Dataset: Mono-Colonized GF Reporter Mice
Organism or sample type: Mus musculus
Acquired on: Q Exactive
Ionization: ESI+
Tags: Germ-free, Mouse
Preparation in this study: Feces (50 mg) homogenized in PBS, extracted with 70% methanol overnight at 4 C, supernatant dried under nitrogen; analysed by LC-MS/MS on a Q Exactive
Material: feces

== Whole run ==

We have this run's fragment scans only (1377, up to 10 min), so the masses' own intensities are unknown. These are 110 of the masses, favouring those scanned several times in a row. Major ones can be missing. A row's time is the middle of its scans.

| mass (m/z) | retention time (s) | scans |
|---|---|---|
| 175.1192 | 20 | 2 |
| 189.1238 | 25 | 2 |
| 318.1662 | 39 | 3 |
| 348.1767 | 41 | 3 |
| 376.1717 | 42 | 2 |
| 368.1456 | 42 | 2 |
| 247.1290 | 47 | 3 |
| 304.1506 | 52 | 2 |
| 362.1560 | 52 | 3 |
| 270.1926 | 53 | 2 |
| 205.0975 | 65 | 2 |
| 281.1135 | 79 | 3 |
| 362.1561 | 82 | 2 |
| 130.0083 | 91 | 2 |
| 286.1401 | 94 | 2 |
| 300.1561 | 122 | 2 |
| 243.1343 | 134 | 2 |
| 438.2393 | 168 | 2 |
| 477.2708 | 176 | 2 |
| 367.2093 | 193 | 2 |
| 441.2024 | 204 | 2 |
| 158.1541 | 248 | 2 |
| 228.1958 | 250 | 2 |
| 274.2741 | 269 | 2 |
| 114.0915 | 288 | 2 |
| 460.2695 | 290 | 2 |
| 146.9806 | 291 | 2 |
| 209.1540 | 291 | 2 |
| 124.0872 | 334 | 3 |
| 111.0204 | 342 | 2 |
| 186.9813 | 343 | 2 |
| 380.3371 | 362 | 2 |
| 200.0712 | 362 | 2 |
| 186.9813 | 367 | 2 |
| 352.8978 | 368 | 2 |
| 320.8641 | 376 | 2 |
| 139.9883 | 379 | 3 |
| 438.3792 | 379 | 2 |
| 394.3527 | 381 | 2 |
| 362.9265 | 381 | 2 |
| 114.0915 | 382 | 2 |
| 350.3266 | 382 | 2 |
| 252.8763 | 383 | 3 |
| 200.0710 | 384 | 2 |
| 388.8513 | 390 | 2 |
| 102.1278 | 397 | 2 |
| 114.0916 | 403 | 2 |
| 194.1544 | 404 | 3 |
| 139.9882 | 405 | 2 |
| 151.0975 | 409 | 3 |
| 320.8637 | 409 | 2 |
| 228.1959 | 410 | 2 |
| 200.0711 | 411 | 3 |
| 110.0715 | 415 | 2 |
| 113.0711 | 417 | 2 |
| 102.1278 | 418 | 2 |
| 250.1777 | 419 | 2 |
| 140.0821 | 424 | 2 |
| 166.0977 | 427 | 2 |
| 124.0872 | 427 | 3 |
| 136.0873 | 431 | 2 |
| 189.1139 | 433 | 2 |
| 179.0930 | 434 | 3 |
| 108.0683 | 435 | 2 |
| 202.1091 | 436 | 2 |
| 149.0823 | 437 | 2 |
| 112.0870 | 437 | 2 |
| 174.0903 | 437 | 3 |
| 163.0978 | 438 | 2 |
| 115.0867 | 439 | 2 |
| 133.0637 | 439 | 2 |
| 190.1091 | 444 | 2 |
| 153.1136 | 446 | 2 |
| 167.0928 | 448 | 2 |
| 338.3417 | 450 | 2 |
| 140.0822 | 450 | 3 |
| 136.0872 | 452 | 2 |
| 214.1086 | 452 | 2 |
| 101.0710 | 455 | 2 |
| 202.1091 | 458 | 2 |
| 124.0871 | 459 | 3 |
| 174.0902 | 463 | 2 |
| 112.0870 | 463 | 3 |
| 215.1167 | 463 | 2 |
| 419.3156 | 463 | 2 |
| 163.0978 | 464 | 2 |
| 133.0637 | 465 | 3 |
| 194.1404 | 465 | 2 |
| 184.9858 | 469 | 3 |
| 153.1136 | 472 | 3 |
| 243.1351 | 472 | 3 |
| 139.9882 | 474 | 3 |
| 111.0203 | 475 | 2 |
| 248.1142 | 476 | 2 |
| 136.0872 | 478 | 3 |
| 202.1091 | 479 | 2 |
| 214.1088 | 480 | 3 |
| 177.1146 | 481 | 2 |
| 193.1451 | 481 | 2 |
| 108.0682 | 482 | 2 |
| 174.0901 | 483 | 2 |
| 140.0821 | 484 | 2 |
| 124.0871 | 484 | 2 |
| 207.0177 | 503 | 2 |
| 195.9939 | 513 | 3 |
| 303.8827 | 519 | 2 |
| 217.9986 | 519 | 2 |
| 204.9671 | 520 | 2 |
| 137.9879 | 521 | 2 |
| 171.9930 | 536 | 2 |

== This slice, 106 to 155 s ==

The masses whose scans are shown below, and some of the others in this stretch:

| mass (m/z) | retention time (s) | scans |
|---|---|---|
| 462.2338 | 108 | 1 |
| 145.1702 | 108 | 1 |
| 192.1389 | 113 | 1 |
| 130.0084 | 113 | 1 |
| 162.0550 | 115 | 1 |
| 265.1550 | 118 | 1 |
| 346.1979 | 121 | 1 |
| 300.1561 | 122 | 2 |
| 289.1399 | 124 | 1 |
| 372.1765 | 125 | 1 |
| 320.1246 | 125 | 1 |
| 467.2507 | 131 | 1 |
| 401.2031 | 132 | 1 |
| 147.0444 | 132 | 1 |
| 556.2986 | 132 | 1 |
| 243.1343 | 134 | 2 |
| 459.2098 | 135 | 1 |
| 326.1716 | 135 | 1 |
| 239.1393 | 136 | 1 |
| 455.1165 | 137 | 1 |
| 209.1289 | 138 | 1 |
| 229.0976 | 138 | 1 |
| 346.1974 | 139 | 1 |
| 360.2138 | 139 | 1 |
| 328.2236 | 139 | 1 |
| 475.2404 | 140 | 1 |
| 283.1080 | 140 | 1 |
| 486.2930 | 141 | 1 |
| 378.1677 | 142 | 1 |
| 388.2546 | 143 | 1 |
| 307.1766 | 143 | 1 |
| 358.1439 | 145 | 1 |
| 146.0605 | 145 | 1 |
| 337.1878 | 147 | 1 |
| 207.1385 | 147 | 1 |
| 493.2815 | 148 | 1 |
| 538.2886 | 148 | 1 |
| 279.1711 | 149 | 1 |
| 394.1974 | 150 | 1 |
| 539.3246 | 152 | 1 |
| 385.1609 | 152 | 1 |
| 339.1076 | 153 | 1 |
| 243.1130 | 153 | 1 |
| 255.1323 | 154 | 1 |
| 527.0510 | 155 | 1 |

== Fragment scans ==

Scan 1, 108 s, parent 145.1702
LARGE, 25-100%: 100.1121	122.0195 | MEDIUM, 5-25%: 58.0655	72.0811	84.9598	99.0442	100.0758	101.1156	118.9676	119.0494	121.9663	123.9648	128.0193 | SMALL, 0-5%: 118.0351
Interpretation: Assigned product ions: 100.1121 C6H14N+, 72.0811 C4H10N+, 58.0655 C3H8N+. C8H21N2+; most likely C8H20N2 as [M+H]+. No structure assigned. Confidence 0.93. Class: Organonitrogen compounds.

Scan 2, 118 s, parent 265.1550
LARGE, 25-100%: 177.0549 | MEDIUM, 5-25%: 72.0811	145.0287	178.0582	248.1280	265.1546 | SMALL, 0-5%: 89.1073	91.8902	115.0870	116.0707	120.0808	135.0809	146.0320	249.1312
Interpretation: Peaks explained: 248.1280 C14H18NO3+, 177.0549 C10H9O3+, 145.0287 C9H5O2+. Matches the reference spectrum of Feruloylputrescine. Formula C14H20N2O3, ion [M+H]+, structure COc1cc(C=CC(=O)NCCCCN)ccc1O. Belongs to Phenylpropanoids and polyketides / Cinnamic acids and derivatives.

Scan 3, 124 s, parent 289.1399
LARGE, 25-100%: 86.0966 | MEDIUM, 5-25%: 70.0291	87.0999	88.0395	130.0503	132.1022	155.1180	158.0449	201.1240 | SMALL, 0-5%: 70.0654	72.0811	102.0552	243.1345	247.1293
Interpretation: Assigned product ions: 132.1022 C6H14NO2+, 88.0395 C3H6NO2+, 86.0966 C5H12N+. C12H21N2O6+; most likely C12H20N2O6 as [M+H]+. No structure assigned. Confidence 0.99. Class: Carboxylic acids and derivatives.

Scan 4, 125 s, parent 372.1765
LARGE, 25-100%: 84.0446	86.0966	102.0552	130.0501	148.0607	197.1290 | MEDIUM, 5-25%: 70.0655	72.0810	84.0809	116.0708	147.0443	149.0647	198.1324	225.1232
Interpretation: Fragment formulas: 148.0607 C5H10NO4+, 86.0966 C5H12N+. C16H26N3O7+; most likely C16H25N3O7 as [M+H]+. No structure assigned. Confidence 0.92. Class: Polypeptides.
Structure candidates, most likely first: CC(C)CC(NC(=O)C1CCC(=O)N1)C(=O)NC(CCC(=O)O)C(=O)O as [M+H]+ (in silico): 0.15; Glu-Leu-Glu, CC(C)CC(NC(=O)C(N)CCC(=O)O)C(=O)NC(CCC(=O)O)C(=O)O as [M+H-H2O]+: 0.10; other: 0.75

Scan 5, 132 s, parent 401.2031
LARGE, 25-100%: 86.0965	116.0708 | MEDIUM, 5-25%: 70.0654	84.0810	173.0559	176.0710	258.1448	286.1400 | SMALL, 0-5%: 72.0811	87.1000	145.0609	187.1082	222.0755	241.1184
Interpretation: Fragments: 258.1448 C11H20N3O4+, 116.0708 C5H10NO2+, 86.0965 C5H12N+, 70.0654 C4H8N+. C17H29N4O7+; most likely C17H28N4O7 as [M+H]+. No structure assigned. Confidence 0.99.

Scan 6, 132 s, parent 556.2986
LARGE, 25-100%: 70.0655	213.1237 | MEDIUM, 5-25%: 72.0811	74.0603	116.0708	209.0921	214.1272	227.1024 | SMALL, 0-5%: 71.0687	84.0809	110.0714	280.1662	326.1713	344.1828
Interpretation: Assigned product ions: 213.1237 C10H17N2O3+, 70.0655 C4H8N+. C25H42N5O9+; most likely C25H41N5O9 as [M+H]+. No structure assigned. Confidence 0.98. Class: Polypeptides.
Structure candidates for C25H41N5O9 [M+H]+, most likely first: CC(=O)NC(C(=O)NC(C(=O)NC(C(=O)N1CCCC1C(=O)N1CCCC1C(=O)O)C(C)C)C(C)O)C(C)O (in silico): 0.20; other: 0.80

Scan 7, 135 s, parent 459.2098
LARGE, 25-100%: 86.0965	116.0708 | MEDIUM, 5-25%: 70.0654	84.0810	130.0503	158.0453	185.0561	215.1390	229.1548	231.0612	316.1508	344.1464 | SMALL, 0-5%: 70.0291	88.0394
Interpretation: Assigned product ions: 231.0612 C8H11N2O6+, 116.0708 C5H10NO2+, 86.0965 C5H12N+, 70.0654 C4H8N+. C19H31N4O9+; most likely C19H30N4O9 as [M+H]+. No structure assigned. Confidence 0.96. Class: Polypeptides.
Structure candidates for C19H30N4O9 [M+H]+, most likely first: CC(C)CC(NC(=O)C(CC(=O)O)NC(=O)C(N)CC(=O)O)C(=O)N1CCCC1C(=O)O (in silico): 0.05; CCC(C)C(NC(=O)C(CC(=O)O)NC(=O)C(N)CC(=O)O)C(=O)N1CCCC1C(=O)O (in silico): 0.05; other: 0.90

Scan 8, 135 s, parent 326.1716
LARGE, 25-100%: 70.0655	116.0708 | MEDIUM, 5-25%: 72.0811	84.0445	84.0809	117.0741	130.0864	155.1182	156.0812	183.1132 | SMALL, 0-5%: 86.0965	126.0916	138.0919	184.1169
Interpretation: Assigned ions: 183.1132 C9H15N2O2+, 116.0708 C5H10NO2+, 84.0809 C5H10N+, 70.0655 C4H8N+. Composition C15H24N3O5+; not identified further. Confidence 0.97. Class: Carboxylic acids and derivatives.
Structure candidates, most likely first: Glu-Val-Pro, CC(C)C(NC(=O)C(N)CCC(=O)O)C(=O)N1CCCC1C(=O)O as [M+H-H2O]+: 0.10; CC(C)C(NC(=O)C1CCC(=O)N1)C(=O)N1CCCC1C(=O)O as [M+H]+ (in silico): 0.07; other: 0.83

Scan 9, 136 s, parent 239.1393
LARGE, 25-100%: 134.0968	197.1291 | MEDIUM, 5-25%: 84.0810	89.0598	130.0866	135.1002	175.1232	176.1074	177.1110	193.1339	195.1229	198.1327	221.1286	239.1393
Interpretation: Fragments: 221.1286 C12H17N2O2+, 197.1291 C10H17N2O2+, 176.1074 C11H14NO+, 134.0968 C9H12N+. C12H19N2O3+; most likely C12H18N2O3 as [M+H]+. No structure assigned. Confidence 0.95. Class: Carboxylic acids and derivatives.
Structure candidates for C12H18N2O3 [M+H]+, most likely first: CC(=O)NC(CCCCn1cccc1)C(=O)O (in silico): 0.13; CC(=O)c1cccn1CCCCC(N)C(=O)O (in silico): 0.06; other: 0.81

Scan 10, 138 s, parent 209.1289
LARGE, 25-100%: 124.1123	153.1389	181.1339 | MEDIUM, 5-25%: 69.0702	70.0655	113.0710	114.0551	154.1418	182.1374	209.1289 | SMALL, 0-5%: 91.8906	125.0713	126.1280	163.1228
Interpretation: Peaks explained: 181.1339 C10H17N2O+, 153.1389 C9H17N2+. Ion formula probably C11H17N2O2+. Confidence 0.83.

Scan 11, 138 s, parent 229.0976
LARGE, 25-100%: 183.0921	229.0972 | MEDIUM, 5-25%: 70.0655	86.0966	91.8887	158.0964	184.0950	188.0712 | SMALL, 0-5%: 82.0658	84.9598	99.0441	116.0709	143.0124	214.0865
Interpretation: Ion formula probably C13H13N2O2+. Confidence 0.76.
Structure candidates for C13H12N2O2 [M+H]+, most likely first: CC1=NC(C(=O)O)Cc2c1[nH]c1ccccc21: 0.32; other: 0.68

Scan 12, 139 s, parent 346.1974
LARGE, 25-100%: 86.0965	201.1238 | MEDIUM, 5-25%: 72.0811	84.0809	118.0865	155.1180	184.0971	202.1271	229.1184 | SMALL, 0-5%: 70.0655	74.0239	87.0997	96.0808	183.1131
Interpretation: Peaks explained: 229.1184 C10H17N2O4+, 201.1238 C9H17N2O3+, 155.1180 C8H15N2O+, 118.0865 C5H12NO2+, 86.0965 C5H12N+, 72.0811 C4H10N+. C15H28N3O6+; most likely C15H27N3O6 as [M+H]+. No structure assigned. Confidence 1.00.
Structure candidates for C15H27N3O6 [M+H]+, most likely first: Leu-Asp-Val, CC(C)CC(N)C(=O)NC(CC(=O)O)C(=O)NC(C(=O)O)C(C)C: 0.14; Asp-Leu-Val, CC(C)CC(NC(=O)C(N)CC(=O)O)C(=O)NC(C(=O)O)C(C)C: 0.13; Asp-Ile-Val, CCC(C)C(NC(=O)C(N)CC(=O)O)C(=O)NC(C(=O)O)C(C)C: 0.08; Ile-Asp-Val, CCC(C)C(N)C(=O)NC(CC(=O)O)C(=O)NC(C(=O)O)C(C)C: 0.05; other: 0.60

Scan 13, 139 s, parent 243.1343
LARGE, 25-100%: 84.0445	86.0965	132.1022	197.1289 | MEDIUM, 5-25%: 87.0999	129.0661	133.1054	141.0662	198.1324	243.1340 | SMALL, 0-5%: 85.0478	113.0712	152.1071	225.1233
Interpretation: Peaks explained: 132.1022 C6H14NO2+, 86.0965 C5H12N+, 84.0445 C4H6NO+. Level 3: related to the [M+H]+ ion of Pyroglutamylvaline, CC(C)C(NC(=O)C1CCC(=O)N1)C(=O)O, with +CH2 (+14.0157 Da). That gives C11H18N2O4 ([M+H]+). Likely change: one more CH2 (methylated form or homolog). The scaffold is a hypothesis.

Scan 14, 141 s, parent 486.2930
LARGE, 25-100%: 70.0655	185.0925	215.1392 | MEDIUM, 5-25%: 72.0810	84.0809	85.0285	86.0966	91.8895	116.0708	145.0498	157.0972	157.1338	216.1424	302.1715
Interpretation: Fragment formulas: 215.1392 C10H19N2O3+, 70.0655 C4H8N+. C22H40N5O7+; most likely C22H39N5O7 as [M+H]+. No structure assigned. Confidence 0.96. Class: Polypeptides.
Structure candidates for C22H39N5O7 [M+H]+, most likely first: CC(C)CC(NC(=O)C(C)N)C(=O)NC(CO)C(=O)N1CCCC1C(=O)NC(C(=O)O)C(C)C (in silico): 0.06; CC(C)CC(N)C(=O)NC(C)C(=O)NC(CO)C(=O)N1CCCC1C(=O)NC(C(=O)O)C(C)C (in silico): 0.06; other: 0.88

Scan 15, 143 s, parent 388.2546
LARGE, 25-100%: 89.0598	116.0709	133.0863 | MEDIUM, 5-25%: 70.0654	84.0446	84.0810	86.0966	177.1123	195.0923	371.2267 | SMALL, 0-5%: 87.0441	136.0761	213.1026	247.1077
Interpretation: Peaks explained: 371.2267 C16H35O9+, 133.0863 C6H13O3+, 89.0598 C4H9O2+. Composition C16H38NO9+; not identified further. Confidence 0.99. Class: Organooxygen compounds.

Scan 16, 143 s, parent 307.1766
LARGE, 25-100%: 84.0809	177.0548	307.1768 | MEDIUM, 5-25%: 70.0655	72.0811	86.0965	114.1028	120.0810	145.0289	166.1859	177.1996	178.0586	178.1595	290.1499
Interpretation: Peaks explained: 177.0548 C10H9O3+, 145.0289 C9H5O2+, 114.1028 C5H12N3+, 84.0809 C5H10N+. Feruloyl agmatine, COc1cc(C=CC(=O)NCCCCNC(=N)N)ccc1O or a close isomer (C15H22N4O3, [M+H]+). Confidence 0.91. Class: Cinnamic acids and derivatives.
Structure candidates for C15H22N4O3 [M+H]+, most likely first: Feruloyl agmatine, COc1cc(C=CC(=O)NCCCCNC(=N)N)ccc1O: 0.44; other: 0.56

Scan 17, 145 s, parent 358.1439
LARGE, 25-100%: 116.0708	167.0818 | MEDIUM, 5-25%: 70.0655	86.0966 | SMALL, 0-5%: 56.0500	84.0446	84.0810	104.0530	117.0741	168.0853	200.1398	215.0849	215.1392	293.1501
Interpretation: Peaks explained: 167.0818 C8H11N2O2+, 116.0708 C5H10NO2+, 86.0966 C5H12N+, 70.0655 C4H8N+, 56.0500 C3H6N+. C15H24N3O5S+; most likely C15H23N3O5S as [M+H]+. No structure assigned. Confidence 0.93.
Structure candidates, most likely first: CSCCC(NC(=O)C1CCC(=O)N1)C(=O)N1CCCC1C(=O)O as [M+H]+ (in silico): 0.20; Glu-Met-Pro, CSCCC(NC(=O)C(N)CCC(=O)O)C(=O)N1CCCC1C(=O)O as [M+H-H2O]+: 0.05; other: 0.75

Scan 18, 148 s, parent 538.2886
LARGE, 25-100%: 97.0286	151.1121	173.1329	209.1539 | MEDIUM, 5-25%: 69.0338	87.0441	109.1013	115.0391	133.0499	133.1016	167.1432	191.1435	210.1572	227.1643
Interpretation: Assigned product ions: 209.1539 C13H21O2+, 151.1121 C10H15O+, 97.0286 C5H5O2+. Ion formula probably C24H44NO12+. Confidence 0.74.

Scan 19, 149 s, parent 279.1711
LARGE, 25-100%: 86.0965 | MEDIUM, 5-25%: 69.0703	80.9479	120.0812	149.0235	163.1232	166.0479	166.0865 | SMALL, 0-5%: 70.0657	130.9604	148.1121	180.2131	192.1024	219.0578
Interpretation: Assigned product ions: 166.0865 C9H12NO2+, 163.1232 C10H15N2+, 149.0235 C8H5O3+, 120.0812 C8H10N+, 86.0965 C5H12N+, 69.0703 C5H9+. C15H23N2O3+; most likely C15H22N2O3 as [M+H]+. No structure assigned. Confidence 0.95. Class: Carboxylic acids and derivatives.
Structure candidates for C15H22N2O3 [M+H]+, most likely first: H-Leu-Phe-OH, CC(C)CC(N)C(=O)NC(Cc1ccccc1)C(=O)O: 0.20; H-Ile-Phe, CCC(C)C(N)C(=O)NC(Cc1ccccc1)C(=O)O: 0.12; other: 0.68

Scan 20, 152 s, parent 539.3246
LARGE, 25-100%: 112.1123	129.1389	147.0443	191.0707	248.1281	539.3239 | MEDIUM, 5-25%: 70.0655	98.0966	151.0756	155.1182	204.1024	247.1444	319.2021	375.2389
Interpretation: Peaks explained: 191.0707 C11H11O3+, 147.0443 C9H7O2+, 129.1389 C7H17N2+. C30H43N4O5+; most likely C30H42N4O5 as [M+H]+. No structure assigned. Confidence 0.95.
Structure candidates for C30H42N4O5 [M+H]+, most likely first: COc1ccc(C=CC(=O)N2CCCCNCCCNC(c3ccc(O)cc3)CC(=O)NCCC2)cc1OC (in silico): 0.13; other: 0.87

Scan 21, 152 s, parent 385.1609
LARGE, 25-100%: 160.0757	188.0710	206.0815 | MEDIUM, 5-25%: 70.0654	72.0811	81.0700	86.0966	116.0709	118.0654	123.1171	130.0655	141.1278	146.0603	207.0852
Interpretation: Peaks explained: 206.0815 C11H12NO3+, 188.0710 C11H10NO2+, 160.0757 C10H10NO+. C17H25N2O8+; most likely C17H21NO8 as [M+NH4]+. No structure assigned. Confidence 0.95.

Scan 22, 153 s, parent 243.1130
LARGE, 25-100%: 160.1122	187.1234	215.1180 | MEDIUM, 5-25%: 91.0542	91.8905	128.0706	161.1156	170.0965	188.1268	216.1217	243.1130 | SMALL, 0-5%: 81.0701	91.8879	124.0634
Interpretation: Fragments: 215.1180 C13H15N2O+, 187.1234 C12H15N2+, 170.0965 C12H12N+, 160.1122 C11H14N+, 128.0706 C6H10NO2+, 91.0542 C7H7+. Composition C14H15N2O2+; not identified further. Confidence 0.99.

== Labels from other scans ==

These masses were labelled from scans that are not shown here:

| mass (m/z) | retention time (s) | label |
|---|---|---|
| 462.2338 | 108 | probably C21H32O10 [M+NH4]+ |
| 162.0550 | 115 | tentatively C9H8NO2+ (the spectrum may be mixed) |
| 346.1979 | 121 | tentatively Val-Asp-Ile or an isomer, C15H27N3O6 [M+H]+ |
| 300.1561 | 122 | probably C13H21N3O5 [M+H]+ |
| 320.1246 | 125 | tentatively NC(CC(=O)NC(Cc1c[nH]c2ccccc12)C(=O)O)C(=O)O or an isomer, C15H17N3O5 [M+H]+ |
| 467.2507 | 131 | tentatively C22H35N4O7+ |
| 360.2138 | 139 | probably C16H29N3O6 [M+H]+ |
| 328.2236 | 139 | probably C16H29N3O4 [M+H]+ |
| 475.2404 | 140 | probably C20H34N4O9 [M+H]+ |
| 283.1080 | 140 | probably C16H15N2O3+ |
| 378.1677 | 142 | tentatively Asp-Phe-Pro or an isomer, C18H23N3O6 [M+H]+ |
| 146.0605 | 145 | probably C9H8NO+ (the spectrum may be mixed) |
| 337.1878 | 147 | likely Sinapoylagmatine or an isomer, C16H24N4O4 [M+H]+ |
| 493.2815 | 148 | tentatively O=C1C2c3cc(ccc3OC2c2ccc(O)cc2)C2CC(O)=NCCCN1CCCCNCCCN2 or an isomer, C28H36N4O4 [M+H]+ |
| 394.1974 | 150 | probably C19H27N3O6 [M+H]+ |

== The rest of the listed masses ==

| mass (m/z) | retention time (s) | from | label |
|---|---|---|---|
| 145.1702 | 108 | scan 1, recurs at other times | probably C8H20N2 [M+H]+ (perhaps background, or a peak's tail) |
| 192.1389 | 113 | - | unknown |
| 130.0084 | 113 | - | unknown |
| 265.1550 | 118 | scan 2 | putatively Feruloylputrescine, C14H20N2O3 [M+H]+ |
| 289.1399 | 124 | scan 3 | probably C12H20N2O6 [M+H]+ |
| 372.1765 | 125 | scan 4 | probably C16H25N3O7 [M+H]+ |
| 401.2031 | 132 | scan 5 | probably C17H28N4O7 [M+H]+ |
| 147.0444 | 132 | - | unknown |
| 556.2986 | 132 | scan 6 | probably C25H41N5O9 [M+H]+ |
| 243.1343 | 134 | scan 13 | probably C11H18N2O4 [M+H]+ |
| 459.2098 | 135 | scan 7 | probably C19H30N4O9 [M+H]+ |
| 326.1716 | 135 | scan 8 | C15H24N3O5+ |
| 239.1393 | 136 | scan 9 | probably C12H18N2O3 [M+H]+ |
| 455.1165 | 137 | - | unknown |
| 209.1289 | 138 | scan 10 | tentatively C11H17N2O2+ |
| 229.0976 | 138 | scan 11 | tentatively C13H13N2O2+ |
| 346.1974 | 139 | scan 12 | probably C15H27N3O6 [M+H]+ |
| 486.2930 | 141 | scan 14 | probably C22H39N5O7 [M+H]+ |
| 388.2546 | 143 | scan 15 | C16H38NO9+ |
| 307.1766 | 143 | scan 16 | Feruloyl agmatine or an isomer, C15H22N4O3 [M+H]+ |
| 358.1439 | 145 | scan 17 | probably C15H23N3O5S [M+H]+ |
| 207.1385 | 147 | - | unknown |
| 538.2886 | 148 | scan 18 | tentatively C24H44NO12+ |
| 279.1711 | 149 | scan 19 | probably C15H22N2O3 [M+H]+ |
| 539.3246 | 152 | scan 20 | probably C30H42N4O5 [M+H]+ |
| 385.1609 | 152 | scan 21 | probably C17H21NO8 [M+NH4]+ |
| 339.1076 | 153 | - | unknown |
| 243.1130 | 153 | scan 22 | C14H15N2O2+ |
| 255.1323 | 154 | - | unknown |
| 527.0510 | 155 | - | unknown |